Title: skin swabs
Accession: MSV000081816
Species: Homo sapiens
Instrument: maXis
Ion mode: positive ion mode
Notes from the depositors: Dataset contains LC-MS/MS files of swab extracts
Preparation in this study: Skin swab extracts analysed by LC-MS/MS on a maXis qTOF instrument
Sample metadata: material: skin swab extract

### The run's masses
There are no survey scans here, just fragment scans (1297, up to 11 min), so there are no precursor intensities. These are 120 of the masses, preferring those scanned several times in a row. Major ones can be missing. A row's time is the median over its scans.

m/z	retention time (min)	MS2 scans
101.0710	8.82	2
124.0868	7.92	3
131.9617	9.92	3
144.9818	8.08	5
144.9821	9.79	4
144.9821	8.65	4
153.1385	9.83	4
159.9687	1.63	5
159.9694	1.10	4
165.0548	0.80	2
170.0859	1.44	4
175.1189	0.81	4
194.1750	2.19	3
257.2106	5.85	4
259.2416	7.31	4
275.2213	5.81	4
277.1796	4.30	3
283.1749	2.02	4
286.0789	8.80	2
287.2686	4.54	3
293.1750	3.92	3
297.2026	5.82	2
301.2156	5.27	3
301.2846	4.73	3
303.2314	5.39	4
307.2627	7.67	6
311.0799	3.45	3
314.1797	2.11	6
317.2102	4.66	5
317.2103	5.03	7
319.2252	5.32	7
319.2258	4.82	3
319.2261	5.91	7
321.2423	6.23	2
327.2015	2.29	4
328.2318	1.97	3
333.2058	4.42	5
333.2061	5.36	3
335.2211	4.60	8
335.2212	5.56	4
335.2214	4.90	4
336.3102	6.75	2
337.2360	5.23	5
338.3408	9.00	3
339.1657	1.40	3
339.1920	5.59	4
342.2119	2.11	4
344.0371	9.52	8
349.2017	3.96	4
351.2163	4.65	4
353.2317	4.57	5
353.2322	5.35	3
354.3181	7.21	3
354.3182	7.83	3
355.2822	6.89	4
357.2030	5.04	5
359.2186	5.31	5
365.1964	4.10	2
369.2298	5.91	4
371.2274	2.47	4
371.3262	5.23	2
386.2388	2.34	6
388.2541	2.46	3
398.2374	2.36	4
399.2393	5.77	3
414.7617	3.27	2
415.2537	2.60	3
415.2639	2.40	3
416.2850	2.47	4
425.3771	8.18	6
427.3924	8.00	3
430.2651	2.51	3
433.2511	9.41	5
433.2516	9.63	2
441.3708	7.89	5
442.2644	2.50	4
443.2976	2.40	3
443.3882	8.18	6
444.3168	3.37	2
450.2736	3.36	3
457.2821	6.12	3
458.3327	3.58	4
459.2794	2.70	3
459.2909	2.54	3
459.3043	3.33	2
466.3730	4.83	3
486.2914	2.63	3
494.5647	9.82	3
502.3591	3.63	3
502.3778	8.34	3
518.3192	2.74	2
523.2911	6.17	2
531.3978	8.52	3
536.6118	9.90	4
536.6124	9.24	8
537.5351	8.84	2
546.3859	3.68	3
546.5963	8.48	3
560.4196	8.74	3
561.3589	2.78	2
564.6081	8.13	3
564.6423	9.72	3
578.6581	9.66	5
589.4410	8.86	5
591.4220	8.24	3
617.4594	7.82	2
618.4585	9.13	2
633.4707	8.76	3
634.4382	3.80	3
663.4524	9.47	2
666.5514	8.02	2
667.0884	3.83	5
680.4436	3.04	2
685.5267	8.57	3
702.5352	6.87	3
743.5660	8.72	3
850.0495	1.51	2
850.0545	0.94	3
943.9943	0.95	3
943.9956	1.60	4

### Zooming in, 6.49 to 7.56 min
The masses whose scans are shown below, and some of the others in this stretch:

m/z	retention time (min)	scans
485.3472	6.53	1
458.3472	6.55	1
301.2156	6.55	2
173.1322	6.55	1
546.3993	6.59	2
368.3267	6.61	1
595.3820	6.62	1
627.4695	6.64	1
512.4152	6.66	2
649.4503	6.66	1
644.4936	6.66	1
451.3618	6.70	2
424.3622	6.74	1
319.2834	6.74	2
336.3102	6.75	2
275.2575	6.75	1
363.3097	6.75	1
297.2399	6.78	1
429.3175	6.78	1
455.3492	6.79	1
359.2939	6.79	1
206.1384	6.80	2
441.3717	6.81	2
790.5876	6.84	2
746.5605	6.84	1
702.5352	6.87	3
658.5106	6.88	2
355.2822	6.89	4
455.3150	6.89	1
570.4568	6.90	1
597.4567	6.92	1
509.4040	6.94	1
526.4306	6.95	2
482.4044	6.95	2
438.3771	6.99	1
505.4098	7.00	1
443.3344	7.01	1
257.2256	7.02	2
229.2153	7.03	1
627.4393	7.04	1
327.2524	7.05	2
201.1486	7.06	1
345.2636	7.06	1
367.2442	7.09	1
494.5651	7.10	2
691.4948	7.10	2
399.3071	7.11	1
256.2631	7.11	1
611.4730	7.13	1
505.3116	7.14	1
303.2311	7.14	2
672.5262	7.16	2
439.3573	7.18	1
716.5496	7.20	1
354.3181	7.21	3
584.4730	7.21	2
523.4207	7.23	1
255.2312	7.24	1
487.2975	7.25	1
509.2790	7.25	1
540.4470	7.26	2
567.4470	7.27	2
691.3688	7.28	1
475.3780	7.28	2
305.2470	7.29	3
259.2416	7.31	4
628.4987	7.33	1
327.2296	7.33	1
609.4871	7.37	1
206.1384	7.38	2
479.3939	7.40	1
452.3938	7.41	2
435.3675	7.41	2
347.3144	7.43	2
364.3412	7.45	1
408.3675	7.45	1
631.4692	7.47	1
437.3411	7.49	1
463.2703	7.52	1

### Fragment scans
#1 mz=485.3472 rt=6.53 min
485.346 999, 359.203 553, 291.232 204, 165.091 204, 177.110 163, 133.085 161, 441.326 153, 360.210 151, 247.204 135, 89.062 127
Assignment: C27H49O7+; most likely C27H48O7 as [M+H]+. No structure assigned. Estimated probability 0.90.
Structure candidates for C27H48O7 [M+H]+, most likely first:
- 26% CCCCCCC(C)(C)c1ccc(OCCOCCOCCOCCOCCOCCO)cc1
- 5% CCCCCCCCCc1ccc(OCCOCCOCCOCCOCCOCCO)cc1
- 69% other
Peaks:
- 165.091: C10H13O2+
- 247.204: C17H27O+
- 291.232: C19H31O2+
- 359.203: C18H31O7+
- 485.346: precursor

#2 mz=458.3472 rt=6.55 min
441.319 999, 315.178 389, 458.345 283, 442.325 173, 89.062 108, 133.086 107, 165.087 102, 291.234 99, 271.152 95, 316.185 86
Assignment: C25H48NO6+; most likely C25H44O6 as [M+NH4]+. No structure assigned. Estimated probability 0.94.
Structure candidates for C25H44O6 [M+NH4]+, most likely first:
- 50% CCCCCCC(C)(C)c1ccc(OCCOCCOCCOCCOCCO)cc1
- 6% CCCCCCCCCc1ccc(OCCOCCOCCOCCOCCO)cc1
- 4% CCC(C)CCC(CC)c1ccc(OCCOCCOCCOCCOCCO)cc1
- 4% CCCCCC(C)(CC)c1ccc(OCCOCCOCCOCCOCCO)cc1
- 36% other
Peaks:
- 271.152: C14H23O5+
- 315.178: C16H27O6+
- 441.319: C25H45O6+
- 458.345: precursor

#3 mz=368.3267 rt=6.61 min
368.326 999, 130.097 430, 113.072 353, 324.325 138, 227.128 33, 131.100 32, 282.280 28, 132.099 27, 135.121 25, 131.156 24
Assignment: C21H42N3O2+; most likely C21H41N3O2 as [M+H]+. No structure assigned. Estimated probability 0.91.
Structure candidates for C21H41N3O2 [M+H]+, most likely first:
- 24% CCCCCCCCCCCCCCCC(=O)NCCN1CCNC1=O (in silico)
- 76% other
Peaks:
- 113.072: C5H9N2O+
- 130.097: C5H12N3O+
- 282.280: C18H36NO+
- 368.326: precursor

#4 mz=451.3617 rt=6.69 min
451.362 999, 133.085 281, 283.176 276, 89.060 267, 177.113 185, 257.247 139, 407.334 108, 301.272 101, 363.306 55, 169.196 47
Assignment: C24H51O7+; most likely C24H50O7 as [M+H]+. No structure assigned. Estimated probability 0.97. Class: Organooxygen compounds.
Structure candidates for C24H50O7 [M+H]+, most likely first:
- 46% Hexaethylene glycol monododecyl ether, CCCCCCCCCCCCOCCOCCOCCOCCOCCOCCO
- 54% other
Peaks:
- 169.196: C12H25+
- 257.247: C16H33O2+
- 283.176: C12H27O7+
- 301.272: C18H37O3+
- 363.306: C20H43O5+
- 407.334: C22H47O6+
- 451.362: precursor

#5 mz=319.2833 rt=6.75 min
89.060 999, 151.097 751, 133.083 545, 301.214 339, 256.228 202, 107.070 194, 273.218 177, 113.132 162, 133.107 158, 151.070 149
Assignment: C18H39O4+; most likely C18H38O4 as [M+H]+. No structure assigned.

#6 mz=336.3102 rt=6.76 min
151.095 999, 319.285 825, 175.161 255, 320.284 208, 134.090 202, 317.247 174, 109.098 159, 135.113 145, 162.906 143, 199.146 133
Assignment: Elutes with scan 5, and together they fit one molecule, C18H38O4, as [M+H]+ there and [M+NH4]+ here. That would make the ion C18H42NO4+.

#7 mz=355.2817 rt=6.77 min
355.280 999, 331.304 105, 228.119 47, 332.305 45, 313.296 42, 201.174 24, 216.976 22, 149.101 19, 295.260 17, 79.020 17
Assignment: Ion formula probably C21H39O4+. A better scan would help confirm this.

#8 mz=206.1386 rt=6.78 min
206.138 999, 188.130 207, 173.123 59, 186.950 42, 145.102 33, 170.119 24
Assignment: C9H20NO4+; most likely C9H19NO4 as [M+H]+. No structure assigned. Estimated probability 0.73.
Structure candidates for C9H19NO4 [M+H]+, most likely first:
- 26% Dexpanthenol, CC(C)(CO)C(O)C(=O)NCCCO
- 10% 2-(hydroxymethyl)-6-propylpiperidine-3,4,5-triol, CCCC1NC(CO)C(O)C(O)C1O
- 8% CCCC(O)C1NC(CO)C(O)C1O
- 56% other
Peaks:
- 170.119: C9H16NO2+
- 188.130: C9H18NO3+
- 206.138: precursor

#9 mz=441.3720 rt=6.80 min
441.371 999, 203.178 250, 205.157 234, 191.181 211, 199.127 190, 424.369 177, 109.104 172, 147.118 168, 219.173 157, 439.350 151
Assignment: Ion formula probably C30H49O2+.

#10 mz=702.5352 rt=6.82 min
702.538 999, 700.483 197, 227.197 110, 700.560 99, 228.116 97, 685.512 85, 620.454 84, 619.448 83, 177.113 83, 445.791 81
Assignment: Composition C35H76NO12+; not identified further. A better scan would help confirm this.

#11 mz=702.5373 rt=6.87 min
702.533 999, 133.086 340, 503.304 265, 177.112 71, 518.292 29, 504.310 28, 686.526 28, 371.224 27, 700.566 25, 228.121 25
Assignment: Ion formula probably C35H76NO12+. Estimated probability 0.63.
Structure candidates for C35H72O12 [M+NH4]+, most likely first:
- 29% CCCCCCCCCCCCCOCCOCCOCCOCCOCCOCCOCCOCCOCCOCCOCCO
- 8% CC(C)CCCCCCCCCCOCCOCCOCCOCCOCCOCCOCCOCCOCCOCCOCCO
- 63% other
Peaks:
- 133.086: C6H13O3+
- 177.112: C8H17O4+
- 228.121: C11H18NO4+
- 503.304: C22H47O12+
- 702.533: precursor

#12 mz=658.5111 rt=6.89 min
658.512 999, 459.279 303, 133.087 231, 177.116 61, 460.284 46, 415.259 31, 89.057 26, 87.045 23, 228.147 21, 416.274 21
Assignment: Ion formula probably C33H72NO11+. A better scan would help confirm this. Estimated probability 0.73.
Peaks:
- 87.045: C4H7O2+
- 133.087: C6H13O3+
- 459.279: C20H43O11+
- 658.512: precursor

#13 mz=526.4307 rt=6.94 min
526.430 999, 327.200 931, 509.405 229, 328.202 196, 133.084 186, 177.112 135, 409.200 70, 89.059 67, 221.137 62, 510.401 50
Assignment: C27H60NO8+; most likely C27H56O8 as [M+NH4]+. No structure assigned. Estimated probability 0.87.
Peaks:
- 327.200: C14H31O8+
- 509.405: C27H57O8+
- 510.401: C26H56NO8+
- 526.430: precursor

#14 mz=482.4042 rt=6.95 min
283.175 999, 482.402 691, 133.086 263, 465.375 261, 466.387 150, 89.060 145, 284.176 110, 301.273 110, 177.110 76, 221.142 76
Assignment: C25H56NO7+; most likely C25H52O7 as [M+NH4]+. No structure assigned. Estimated probability 0.93.
Peaks:
- 283.175: C12H27O7+
- 465.375: C25H53O7+
- 482.402: precursor

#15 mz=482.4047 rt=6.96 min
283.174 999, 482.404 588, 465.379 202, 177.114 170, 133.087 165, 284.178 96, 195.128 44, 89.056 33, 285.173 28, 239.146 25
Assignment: C25H56NO7+; most likely C25H52O7 as [M+NH4]+. No structure assigned. Estimated probability 0.90.
Structure candidates for C25H52O7 [M+NH4]+, most likely first:
- 22% CCCCCCCCCCCCCOCCOCCOCCOCCOCCOCCO
- 10% CCCCCCCCCCCC(C)OCCOCCOCCOCCOCCOCCO (in silico)
- 68% other
Peaks:
- 283.174: C12H27O7+
- 465.379: C25H53O7+
- 482.404: precursor

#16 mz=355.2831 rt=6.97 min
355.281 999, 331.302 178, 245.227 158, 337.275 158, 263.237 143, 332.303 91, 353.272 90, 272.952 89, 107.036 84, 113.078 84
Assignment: Ion formula probably C21H39O4+.

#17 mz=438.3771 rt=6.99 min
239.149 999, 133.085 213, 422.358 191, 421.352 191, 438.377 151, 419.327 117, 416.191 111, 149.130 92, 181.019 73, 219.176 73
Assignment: Composition C23H52NO6+; not identified further. Another ion of the same compound would help confirm this. Estimated probability 0.92.
Peaks:
- 219.176: C15H23O+
- 239.149: C10H23O6+
- 421.352: C23H49O6+
- 438.377: precursor

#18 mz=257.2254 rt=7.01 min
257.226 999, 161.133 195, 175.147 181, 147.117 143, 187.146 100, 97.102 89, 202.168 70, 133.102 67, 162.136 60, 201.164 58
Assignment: Composition C19H29+; not identified further. Estimated probability 0.99.
Peaks:
- 97.102: C7H13+
- 133.102: C10H13+
- 147.117: C11H15+
- 161.133: C12H17+
- 175.147: C13H19+
- 187.146: C14H19+
- 201.164: C15H21+
- 257.226: precursor

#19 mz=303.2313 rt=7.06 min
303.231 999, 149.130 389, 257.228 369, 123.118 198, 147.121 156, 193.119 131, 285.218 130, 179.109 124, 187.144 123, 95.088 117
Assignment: Composition C20H31O2+; not identified further.

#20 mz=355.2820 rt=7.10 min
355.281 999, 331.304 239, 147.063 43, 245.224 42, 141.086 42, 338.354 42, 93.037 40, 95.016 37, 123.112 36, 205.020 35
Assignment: Ion formula probably C21H39O4+. A better scan would help confirm this.

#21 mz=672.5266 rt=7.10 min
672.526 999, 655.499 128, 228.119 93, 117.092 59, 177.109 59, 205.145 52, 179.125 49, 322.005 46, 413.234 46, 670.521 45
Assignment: Ion formula probably C34H74NO11+. A better scan would help confirm this.

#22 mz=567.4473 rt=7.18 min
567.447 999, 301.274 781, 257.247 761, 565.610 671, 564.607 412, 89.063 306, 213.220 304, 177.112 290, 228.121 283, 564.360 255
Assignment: Ion formula probably C30H63O9+. A better scan would help confirm this. Much of the strong signal is not assigned to this ion.

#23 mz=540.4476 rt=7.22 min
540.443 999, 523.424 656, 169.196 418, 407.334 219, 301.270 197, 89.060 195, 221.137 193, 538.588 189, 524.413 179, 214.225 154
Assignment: Ion formula probably C28H62NO8+. A better scan would help confirm this.

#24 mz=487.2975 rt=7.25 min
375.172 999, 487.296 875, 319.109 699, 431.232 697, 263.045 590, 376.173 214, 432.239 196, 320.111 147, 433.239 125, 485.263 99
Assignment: Tentatively CC(C)(C)c1cc2c(c(C(C)(C)C)c1)OP(=O)(O)Oc1c(cc(C(C)(C)C)cc1C(C)(C)C)C2 (C29H43O4P, [M+H]+). Estimated probability 0.53.
Structure candidates for C29H43O4P [M+H]+, most likely first:
- 53% CC(C)(C)c1cc2c(c(C(C)(C)C)c1)OP(=O)(O)Oc1c(cc(C(C)(C)C)cc1C(C)(C)C)C2
- 3% COP1(=O)Oc2c(cc(C(C)(C)C)cc2C(C)(C)C)-c2cc(C(C)(C)C)cc(C(C)(C)C)c2O1
- 3% CC(C)(C)c1cc(C(C)(C)C)c2cc1Cc1cc(c(C(C)(C)C)cc1C(C)(C)C)OP(=O)(O)O2
- 41% other
Peaks:
- 263.045: C13H12O4P+
- 319.109: C17H20O4P+
- 375.172: C21H28O4P+
- 431.232: C25H36O4P+
- 487.296: precursor

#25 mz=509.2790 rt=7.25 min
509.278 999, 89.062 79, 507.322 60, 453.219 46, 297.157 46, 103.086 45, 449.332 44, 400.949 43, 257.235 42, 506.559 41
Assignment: Comes out with scan 24, and together they fit one molecule, C29H43O4P, as [M+H]+ there and [M+Na]+ here. So this ion is probably C29H43NaO4P+.

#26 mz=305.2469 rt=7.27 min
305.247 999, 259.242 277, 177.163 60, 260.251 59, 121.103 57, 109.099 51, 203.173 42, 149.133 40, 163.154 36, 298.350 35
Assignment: Composition C20H33O2+; not identified further. Estimated probability 0.99.
Peaks:
- 121.103: C9H13+
- 149.133: C11H17+
- 177.163: C13H21+
- 259.242: C19H31+
- 305.247: precursor

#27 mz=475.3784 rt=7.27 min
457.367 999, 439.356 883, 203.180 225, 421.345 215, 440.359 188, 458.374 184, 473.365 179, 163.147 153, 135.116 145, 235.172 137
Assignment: C30H51O4+; most likely C30H50O4 as [M+H]+. No structure assigned. Estimated probability 0.82.
Structure candidates for C30H50O4 [M+H]+, most likely first:
- 42% eichlerianic acid, C=C(C)C1CCC2(C)C(CCC3C(C4(C)CCC(C(C)(C)O)O4)CCC32C)C1(C)CCC(=O)O
- 4% C=C(C)C1CCC(C)(C2CCC3(C)C2CCC2C(C)(CCC(=O)O)C(C(C)(C)O)CCC23C)O1
- 54% other
Peaks:
- 135.116: C10H15+
- 163.147: C12H19+
- 203.180: C15H23+
- 235.172: C15H23O2+
- 421.345: C30H45O+
- 439.356: C30H47O2+
- 457.367: C30H49O3+

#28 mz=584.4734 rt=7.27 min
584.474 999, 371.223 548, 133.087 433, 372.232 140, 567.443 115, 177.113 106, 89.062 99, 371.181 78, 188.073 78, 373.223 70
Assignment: [M+NH4]+ of C30H62O9; a weak lead is CCCCCCCCCCCCCCOCCOCCOCCOCCOCCOCCOCCOCCO or something close to it. Estimated probability 0.65.
Peaks:
- 133.087: C6H13O3+
- 177.113: C8H17O4+
- 371.223: C16H35O9+
- 567.443: C30H63O9+
- 584.474: precursor

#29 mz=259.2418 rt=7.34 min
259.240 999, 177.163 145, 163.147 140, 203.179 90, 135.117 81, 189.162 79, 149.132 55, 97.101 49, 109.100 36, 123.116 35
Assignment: Composition C19H31+; not identified further. Estimated probability 0.99.
Peaks:
- 97.101: C7H13+
- 109.100: C8H13+
- 123.116: C9H15+
- 135.117: C10H15+
- 149.132: C11H17+
- 163.147: C12H19+
- 177.163: C13H21+
- 189.162: C14H21+
- 203.179: C15H23+
- 259.240: precursor

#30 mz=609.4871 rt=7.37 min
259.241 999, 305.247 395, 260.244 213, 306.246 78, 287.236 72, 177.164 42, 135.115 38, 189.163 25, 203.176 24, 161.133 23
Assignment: Composition C40H65O4+; not identified further. Estimated probability 0.95.
Peaks:
- 177.164: C13H21+
- 259.241: C19H31+
- 287.236: C20H31O+
- 305.247: C20H33O2+

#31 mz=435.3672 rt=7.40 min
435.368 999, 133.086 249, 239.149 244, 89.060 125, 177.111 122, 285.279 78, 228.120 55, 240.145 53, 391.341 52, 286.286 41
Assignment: Composition C24H51O6+; not identified further. Estimated probability 1.00.
Peaks:
- 239.149: C10H23O6+
- 285.279: C18H37O2+
- 391.341: C22H47O5+
- 435.368: precursor

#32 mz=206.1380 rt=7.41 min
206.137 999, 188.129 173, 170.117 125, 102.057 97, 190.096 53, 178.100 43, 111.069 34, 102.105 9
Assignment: Likely Dexpanthenol, CC(C)(CO)C(O)C(=O)NCCCO (C9H19NO4, [M+H]+). Estimated probability 0.90. Class: Fatty Acyls.
Structure candidates for C9H19NO4 [M+H]+, most likely first:
- 90% Dexpanthenol, CC(C)(CO)C(O)C(=O)NCCCO
- 10% other
Peaks:
- 102.057: C4H8NO2+ (*C(=O)NCCCO)
- 170.117: C9H16NO2+
- 188.129: C9H18NO3+
- 206.137: precursor

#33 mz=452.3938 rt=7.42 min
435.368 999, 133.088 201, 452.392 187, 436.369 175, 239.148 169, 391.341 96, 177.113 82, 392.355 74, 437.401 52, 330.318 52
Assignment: C24H54NO6+; most likely C24H50O6 as [M+NH4]+. No structure assigned. Estimated probability 0.94.
Structure candidates for C24H50O6 [M+NH4]+, most likely first:
- 52% CCCCCCCCCCCCCCOCCOCCOCCOCCOCCO
- 48% other
Peaks:
- 239.148: C10H23O6+
- 391.341: C22H47O5+
- 435.368: C24H51O6+
- 452.392: precursor

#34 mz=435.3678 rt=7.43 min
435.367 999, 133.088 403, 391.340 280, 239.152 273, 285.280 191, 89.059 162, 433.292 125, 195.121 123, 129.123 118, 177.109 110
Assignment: Appears at about the same time as scan 33, and the two masses fit one molecule, C24H50O6, as [M+NH4]+ there and [M+H]+ here. The ion is then C24H51O6+.

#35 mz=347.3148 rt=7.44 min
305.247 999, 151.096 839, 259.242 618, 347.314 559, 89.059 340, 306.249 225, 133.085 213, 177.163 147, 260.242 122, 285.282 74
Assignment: Composition C20H43O4+; not identified further. Estimated probability 0.95.
Peaks:
- 151.096: C6H15O4+
- 177.163: C13H21+
- 259.242: C19H31+
- 347.314: precursor

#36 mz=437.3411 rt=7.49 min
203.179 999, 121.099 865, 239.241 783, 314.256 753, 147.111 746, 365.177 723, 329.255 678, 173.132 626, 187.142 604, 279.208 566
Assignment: Small ions: 147.111 C6H15N2O2+.

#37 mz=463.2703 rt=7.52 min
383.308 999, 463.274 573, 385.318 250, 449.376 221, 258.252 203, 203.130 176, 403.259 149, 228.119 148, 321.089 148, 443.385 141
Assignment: Ion formula probably C21H44NaO7S+. Another ion of the same compound would help confirm this. Much of the strong signal is not assigned to this ion.

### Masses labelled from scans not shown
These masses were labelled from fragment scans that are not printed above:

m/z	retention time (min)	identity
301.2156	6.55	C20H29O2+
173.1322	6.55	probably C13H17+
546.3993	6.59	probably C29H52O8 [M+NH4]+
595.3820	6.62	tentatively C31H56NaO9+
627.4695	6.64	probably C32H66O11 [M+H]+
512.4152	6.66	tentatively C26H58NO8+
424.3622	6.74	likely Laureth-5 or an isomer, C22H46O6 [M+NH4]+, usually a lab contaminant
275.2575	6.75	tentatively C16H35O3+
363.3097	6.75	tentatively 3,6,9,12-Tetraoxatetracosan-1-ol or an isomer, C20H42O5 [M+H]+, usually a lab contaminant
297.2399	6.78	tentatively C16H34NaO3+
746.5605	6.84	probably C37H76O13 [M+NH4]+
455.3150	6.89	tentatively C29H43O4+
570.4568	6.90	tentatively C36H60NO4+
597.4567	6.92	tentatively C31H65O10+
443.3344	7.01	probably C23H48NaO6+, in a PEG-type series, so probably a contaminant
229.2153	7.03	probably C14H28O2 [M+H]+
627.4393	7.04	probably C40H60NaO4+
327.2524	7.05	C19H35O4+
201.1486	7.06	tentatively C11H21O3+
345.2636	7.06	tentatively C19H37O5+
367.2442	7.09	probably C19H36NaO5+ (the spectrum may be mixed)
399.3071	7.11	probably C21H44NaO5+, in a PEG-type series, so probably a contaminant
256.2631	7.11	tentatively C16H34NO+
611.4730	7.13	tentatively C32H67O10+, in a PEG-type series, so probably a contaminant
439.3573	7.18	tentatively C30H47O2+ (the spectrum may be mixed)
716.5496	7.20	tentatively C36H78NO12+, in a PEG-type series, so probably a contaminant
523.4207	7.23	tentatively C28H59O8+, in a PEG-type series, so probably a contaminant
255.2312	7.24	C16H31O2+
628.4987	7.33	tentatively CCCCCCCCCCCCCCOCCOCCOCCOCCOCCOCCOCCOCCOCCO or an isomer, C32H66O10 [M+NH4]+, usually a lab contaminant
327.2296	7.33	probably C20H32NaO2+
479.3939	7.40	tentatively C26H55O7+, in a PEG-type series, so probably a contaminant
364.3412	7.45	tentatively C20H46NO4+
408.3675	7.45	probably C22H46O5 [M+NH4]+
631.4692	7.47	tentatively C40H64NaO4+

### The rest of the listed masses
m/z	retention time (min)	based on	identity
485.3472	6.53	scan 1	probably C27H48O7 [M+H]+
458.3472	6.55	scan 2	probably C25H44O6 [M+NH4]+
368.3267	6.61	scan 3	probably C21H41N3O2 [M+H]+
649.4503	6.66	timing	probably [M+Na]+ of the molecule that gives 627.4695 (C32H66O11)
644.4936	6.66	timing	probably [M+NH4]+ of the molecule that gives 627.4695 (C32H66O11)
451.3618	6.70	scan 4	probably C24H50O7 [M+H]+
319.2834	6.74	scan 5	probably C18H38O4 [M+H]+
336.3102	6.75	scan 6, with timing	probably [M+NH4]+ of the molecule that gives 319.2834 (C18H38O4)
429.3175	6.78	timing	probably [M+Na]+ of the molecule that gives 424.3622 (likely Laureth-5 or an isomer), usually a lab contaminant
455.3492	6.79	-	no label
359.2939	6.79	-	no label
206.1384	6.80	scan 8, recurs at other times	probably C9H19NO4 [M+H]+ (perhaps background, or a peak's tail)
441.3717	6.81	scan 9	tentatively C30H49O2+
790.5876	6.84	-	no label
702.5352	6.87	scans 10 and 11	probably C35H76NO12+
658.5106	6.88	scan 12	tentatively C33H72NO11+
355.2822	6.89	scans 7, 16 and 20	tentatively C21H39O4+, in a PEG-type series, so probably a contaminant
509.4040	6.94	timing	probably [M+H]+ of the molecule that gives 526.4306 (C27H56O8)
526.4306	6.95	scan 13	probably C27H56O8 [M+NH4]+
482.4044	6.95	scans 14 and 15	probably C25H52O7 [M+NH4]+
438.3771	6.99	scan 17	probably C23H52NO6+
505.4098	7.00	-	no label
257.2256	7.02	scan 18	C19H29+
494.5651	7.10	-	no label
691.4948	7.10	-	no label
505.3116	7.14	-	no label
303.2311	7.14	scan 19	probably C20H31O2+
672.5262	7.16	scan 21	tentatively C34H74NO11+, in a PEG-type series, so probably a contaminant
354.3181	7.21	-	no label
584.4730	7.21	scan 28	tentatively CCCCCCCCCCCCCCOCCOCCOCCOCCOCCOCCOCCOCCO or an isomer, C30H62O9 [M+NH4]+, usually a lab contaminant
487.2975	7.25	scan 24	tentatively CC(C)(C)c1cc2c(c(C(C)(C)C)c1)OP(=O)(O)Oc1c(cc(C(C)(C)C)cc1C(C)(C)C)C2, C29H43O4P [M+H]+, usually a lab contaminant
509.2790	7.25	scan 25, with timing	probably [M+Na]+ of the molecule that gives 487.2975 (C29H43O4P), usually a lab contaminant
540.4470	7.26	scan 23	tentatively C28H62NO8+, in a PEG-type series, so probably a contaminant
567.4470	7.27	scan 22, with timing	probably [M+H]+ of the molecule that gives 584.4730 (tentatively CCCCCCCCCCCCCCOCCOCCOCCOCCOCCOCCOCCOCCO or an isomer), usually a lab contaminant
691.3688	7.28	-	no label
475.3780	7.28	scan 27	probably C30H50O4 [M+H]+
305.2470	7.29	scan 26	C20H33O2+
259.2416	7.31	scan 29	C19H31+
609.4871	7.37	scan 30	C40H65O4+
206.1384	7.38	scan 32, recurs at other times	likely Dexpanthenol, C9H19NO4 [M+H]+ (perhaps background, or a peak's tail)
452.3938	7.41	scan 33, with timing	probably [M+NH4]+ of the molecule that gives 435.3675 (C24H50O6), in a PEG-type series, so probably a contaminant
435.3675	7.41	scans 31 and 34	probably C24H50O6 [M+H]+, in a PEG-type series, so probably a contaminant
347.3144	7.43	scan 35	C20H43O4+
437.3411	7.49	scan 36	no label
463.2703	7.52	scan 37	tentatively C21H44NaO7S+ (the spectrum may be mixed)

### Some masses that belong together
- At 6.64 min, 3 masses probably come from one molecule, C32H66O11: 627.4695 [M+H]+, 649.4503 [M+Na]+ and 644.4936 [M+NH4]+.
- At 6.74 min, 2 masses probably come from one molecule, likely Laureth-5 or an isomer (C22H46O6), usually a lab contaminant: 424.3622 [M+NH4]+ and 429.3175 [M+Na]+.
- At 6.74 min, 2 masses probably come from one molecule, C18H38O4: 319.2834 [M+H]+ and 336.3102 [M+NH4]+.
- At 6.95 min, 2 masses probably come from one molecule, C27H56O8: 526.4306 [M+NH4]+ and 509.4040 [M+H]+.
- At 7.21 min, 2 masses probably come from one molecule, tentatively CCCCCCCCCCCCCCOCCOCCOCCOCCOCCOCCOCCOCCO or an isomer (C30H62O9), usually a lab contaminant: 584.4730 [M+NH4]+ and 567.4470 [M+H]+.
- At 7.25 min, 2 masses probably come from one molecule, tentatively CC(C)(C)c1cc2c(c(C(C)(C)C)c1)OP(=O)(O)Oc1c(cc(C(C)(C)C)cc1C(C)(C)C)C2 (C29H43O4P), usually a lab contaminant: 487.2975 [M+H]+ and 509.2790 [M+Na]+.
- At 7.41 min, 2 masses probably come from one molecule, C24H50O6, in a PEG-type series, so probably a contaminant: 435.3675 [M+H]+ and 452.3938 [M+NH4]+.